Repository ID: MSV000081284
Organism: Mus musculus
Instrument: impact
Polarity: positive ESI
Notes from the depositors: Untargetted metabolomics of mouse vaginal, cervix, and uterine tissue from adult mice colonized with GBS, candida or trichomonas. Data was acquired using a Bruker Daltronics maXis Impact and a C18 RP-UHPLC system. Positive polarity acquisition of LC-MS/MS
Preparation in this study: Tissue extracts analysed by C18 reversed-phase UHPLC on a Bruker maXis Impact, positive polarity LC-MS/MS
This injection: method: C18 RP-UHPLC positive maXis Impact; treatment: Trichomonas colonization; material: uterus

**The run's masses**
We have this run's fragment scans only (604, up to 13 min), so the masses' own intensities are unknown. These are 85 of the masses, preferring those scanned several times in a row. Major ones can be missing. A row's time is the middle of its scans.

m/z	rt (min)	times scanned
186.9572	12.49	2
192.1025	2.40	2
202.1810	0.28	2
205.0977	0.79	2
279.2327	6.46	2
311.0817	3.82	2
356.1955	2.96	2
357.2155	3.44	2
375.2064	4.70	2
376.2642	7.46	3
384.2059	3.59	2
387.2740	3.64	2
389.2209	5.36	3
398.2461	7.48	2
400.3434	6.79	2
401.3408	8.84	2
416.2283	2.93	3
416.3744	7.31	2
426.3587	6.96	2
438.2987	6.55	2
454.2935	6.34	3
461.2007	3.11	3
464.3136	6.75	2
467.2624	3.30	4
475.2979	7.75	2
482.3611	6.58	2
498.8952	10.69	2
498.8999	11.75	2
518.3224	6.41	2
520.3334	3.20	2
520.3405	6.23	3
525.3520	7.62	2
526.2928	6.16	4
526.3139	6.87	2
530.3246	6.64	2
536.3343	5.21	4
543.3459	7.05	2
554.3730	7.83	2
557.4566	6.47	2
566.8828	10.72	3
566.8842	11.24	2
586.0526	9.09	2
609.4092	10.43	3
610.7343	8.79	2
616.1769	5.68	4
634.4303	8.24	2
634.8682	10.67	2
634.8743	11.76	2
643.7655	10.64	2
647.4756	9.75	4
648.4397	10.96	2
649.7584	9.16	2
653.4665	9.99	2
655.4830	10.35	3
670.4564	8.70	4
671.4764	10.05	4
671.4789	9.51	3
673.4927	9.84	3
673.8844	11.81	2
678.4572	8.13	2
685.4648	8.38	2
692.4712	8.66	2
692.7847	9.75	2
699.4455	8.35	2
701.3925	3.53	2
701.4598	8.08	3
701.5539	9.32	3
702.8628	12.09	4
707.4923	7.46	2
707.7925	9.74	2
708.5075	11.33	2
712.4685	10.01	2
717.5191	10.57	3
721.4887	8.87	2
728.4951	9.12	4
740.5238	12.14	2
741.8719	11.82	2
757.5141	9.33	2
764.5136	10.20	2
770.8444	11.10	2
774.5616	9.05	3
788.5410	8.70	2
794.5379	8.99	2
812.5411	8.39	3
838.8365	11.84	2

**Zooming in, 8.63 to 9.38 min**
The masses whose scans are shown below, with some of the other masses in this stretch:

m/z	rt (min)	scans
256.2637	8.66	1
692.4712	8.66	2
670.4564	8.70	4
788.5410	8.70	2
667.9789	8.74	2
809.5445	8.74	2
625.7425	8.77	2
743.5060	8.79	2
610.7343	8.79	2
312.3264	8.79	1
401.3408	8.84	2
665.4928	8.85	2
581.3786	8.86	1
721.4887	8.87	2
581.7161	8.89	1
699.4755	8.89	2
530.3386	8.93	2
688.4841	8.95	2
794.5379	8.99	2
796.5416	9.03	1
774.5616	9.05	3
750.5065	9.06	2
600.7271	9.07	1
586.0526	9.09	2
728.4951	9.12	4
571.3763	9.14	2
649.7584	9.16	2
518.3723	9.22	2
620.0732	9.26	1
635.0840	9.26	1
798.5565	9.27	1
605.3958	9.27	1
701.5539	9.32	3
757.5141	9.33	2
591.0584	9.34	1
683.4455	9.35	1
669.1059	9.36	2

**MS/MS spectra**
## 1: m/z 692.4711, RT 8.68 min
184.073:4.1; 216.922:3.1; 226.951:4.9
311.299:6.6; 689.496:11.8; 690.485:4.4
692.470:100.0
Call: Best ion formula, uncertain: C39H67NO7P+. A better scan would help confirm this.

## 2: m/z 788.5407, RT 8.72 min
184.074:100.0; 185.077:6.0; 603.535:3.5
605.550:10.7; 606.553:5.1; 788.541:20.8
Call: Likely formula C42H78NO10P ([M+H]+, ion C42H79NO10P+). Confidence 0.97.
Assigned peaks: m/z 788.541 C42H79NO10P+ (precursor); m/z 605.550 C39H73O4+; m/z 184.074 C5H15NO4P+

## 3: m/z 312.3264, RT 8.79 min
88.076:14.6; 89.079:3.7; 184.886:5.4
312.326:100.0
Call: Ion formula C20H42NO+; adduct and structure open. Confidence 0.98.
Chance of each structure for C20H41NO [M+H]+: 4-hexadecylmorpholine, CCCCCCCCCCCCCCCCN1CCOCC1: 0.11; none of these: 0.89
Assigned peaks: m/z 312.326 C20H42NO+ (precursor); m/z 88.076 C4H10NO+

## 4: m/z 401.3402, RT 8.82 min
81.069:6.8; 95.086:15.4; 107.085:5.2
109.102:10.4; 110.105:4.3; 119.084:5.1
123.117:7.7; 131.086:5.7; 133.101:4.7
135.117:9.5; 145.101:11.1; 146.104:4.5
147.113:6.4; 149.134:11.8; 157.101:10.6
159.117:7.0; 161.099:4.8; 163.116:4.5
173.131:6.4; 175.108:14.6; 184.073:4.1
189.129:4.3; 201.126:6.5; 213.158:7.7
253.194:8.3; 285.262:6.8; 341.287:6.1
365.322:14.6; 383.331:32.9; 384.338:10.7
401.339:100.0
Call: Mass differences fit H2O to 383.331. By mass alone: 159.117 C12H15+, 157.101 C12H13+, 149.134 C11H17+, 147.113 C6H15N2O2+, 135.117 C10H15+, 133.101 C10H13+, 131.086 C10H11+, 123.117 C9H15+, 109.102 C8H13+, 95.086 C7H11+.

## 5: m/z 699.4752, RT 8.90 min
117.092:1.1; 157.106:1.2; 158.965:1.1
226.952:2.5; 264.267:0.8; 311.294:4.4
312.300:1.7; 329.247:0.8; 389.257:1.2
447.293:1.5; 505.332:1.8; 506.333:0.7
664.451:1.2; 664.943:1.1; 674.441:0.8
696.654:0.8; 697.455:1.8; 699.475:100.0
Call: Best ion formula, uncertain: C37H68N2O8P+. A better scan would help confirm this.

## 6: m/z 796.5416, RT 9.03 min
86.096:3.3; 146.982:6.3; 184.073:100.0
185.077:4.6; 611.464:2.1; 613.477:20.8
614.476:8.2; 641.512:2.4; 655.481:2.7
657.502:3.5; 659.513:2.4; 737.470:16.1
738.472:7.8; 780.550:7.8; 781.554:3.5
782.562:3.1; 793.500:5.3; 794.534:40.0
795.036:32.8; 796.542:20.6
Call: Best ion formula, uncertain: C42H80NNaO9P+. Confidence 0.64.
Assigned peaks: m/z 796.542 C42H80NNaO9P+ (precursor); m/z 146.982 C2H5NaO4P+

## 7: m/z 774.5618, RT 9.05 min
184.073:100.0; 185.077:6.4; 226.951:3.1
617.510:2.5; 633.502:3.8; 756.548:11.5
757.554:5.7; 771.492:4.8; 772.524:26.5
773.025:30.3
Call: Likely formula C42H80NO9P ([M+H]+, ion C42H81NO9P+). A better scan would help confirm this. Confidence 0.89.
Assigned peaks: m/z 184.073 C5H15NO4P+

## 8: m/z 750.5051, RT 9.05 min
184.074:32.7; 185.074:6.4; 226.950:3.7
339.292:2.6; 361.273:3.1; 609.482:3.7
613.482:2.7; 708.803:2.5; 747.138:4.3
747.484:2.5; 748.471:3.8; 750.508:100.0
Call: Best ion formula, uncertain: C42H73NO8P+. A better scan would help confirm this. Confidence 0.65.
Assigned peaks: m/z 750.508 C42H73NO8P+ (precursor); m/z 361.273 C23H37O3+; m/z 339.292 C21H39O3+; m/z 184.074 C5H15NO4P+

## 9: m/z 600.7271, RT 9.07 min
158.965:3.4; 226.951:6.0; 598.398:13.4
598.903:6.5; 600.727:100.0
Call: Reads as inorganic or metal-containing ion. Confidence 0.80.

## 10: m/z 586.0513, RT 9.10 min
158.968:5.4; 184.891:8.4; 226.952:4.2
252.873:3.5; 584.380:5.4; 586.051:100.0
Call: Reads as inorganic or metal-containing ion. Confidence 0.65.

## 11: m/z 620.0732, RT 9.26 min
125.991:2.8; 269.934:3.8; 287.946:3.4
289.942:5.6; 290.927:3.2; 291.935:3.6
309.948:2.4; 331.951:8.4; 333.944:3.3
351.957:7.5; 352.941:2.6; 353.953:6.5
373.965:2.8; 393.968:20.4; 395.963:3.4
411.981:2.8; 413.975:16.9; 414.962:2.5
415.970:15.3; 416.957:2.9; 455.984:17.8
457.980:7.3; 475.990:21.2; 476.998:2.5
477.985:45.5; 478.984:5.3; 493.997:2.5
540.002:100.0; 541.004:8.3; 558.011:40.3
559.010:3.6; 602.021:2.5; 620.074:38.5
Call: Reads as inorganic or metal-containing ion. Confidence 0.80.

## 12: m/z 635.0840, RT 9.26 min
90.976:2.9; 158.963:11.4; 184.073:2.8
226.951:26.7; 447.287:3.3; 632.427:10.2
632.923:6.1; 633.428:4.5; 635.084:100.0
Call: Reads as inorganic or metal-containing ion. Confidence 0.80.

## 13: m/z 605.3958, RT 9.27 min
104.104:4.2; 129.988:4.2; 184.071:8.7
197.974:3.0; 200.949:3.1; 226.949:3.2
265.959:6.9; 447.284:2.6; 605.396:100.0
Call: Best ion formula, uncertain: C30H58N2O8P+. A better scan would help confirm this.

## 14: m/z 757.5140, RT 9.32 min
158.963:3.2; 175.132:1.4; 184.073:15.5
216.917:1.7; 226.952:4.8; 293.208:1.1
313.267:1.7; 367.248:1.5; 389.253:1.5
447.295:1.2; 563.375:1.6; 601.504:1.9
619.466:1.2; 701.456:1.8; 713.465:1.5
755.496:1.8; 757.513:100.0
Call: Best ion formula, uncertain: C40H74N2O9P+. A better scan would help confirm this.

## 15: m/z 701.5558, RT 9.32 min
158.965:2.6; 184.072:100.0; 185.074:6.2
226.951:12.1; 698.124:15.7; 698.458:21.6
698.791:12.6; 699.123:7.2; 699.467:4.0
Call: Best ion formula, uncertain: C39H78N2O6P+. A better scan would help confirm this.

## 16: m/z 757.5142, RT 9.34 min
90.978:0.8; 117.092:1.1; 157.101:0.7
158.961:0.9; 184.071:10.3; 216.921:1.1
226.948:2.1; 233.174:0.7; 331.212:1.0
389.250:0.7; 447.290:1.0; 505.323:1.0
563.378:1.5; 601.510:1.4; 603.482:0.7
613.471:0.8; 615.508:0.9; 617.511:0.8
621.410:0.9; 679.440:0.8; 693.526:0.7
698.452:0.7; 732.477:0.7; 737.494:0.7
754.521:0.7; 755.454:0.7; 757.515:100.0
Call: Likely the lipid PS O-34:5 (C40H70NO9P, [M+NH4]+). Confidence 0.76.
Assigned peaks: m/z 757.515 C40H74N2O9P+ (precursor); m/z 679.440 C38H64O8P+; m/z 563.378 C32H54NO5P+•; m/z 389.250 C27H33O2+; m/z 331.212 C17H31O6+; m/z 157.101 C12H13+; m/z 117.092 C6H13O2+

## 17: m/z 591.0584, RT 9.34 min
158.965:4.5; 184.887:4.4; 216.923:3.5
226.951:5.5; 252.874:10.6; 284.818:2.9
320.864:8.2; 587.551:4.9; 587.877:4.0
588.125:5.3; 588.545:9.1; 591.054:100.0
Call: Reads as inorganic or metal-containing ion. Confidence 0.65.

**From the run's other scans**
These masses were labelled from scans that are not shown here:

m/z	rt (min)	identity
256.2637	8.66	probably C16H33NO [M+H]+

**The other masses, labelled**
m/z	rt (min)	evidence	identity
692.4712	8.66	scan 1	tentatively C39H67NO7P+, in a PEG-type series, so probably a contaminant
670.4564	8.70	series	likely an ethoxylated polymer, in a series 44.026 Da apart in neutral mass
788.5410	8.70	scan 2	probably C42H78NO10P [M+H]+
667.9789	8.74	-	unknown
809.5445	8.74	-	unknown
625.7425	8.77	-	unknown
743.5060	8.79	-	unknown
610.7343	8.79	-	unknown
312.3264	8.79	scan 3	C20H42NO+
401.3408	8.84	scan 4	unknown
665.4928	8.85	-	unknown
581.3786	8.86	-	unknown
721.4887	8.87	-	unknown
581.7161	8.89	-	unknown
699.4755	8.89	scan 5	tentatively C37H68N2O8P+
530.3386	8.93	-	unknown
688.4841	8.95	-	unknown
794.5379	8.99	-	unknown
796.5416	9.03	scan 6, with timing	probably [M+Na]+ of the molecule that gives 774.5616 (C42H80NO9P)
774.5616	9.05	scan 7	probably C42H80NO9P [M+H]+
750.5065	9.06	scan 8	tentatively C42H73NO8P+
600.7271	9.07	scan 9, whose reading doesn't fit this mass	unknown
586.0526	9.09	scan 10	probably an inorganic or metal-containing ion
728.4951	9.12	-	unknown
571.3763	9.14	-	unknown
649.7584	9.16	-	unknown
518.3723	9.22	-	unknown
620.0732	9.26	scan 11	probably an inorganic or metal-containing ion
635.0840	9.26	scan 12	probably an inorganic or metal-containing ion
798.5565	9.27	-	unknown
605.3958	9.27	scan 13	tentatively C30H58N2O8P+
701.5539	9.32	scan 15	tentatively C39H78N2O6P+
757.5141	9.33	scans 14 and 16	likely PS O-34:5, C40H70NO9P [M+NH4]+
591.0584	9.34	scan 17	probably an inorganic or metal-containing ion
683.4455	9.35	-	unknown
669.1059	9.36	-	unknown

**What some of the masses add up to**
- At 9.05 min, 2 masses probably come from one molecule, C42H80NO9P: 774.5616 [M+H]+ and 796.5416 [M+Na]+.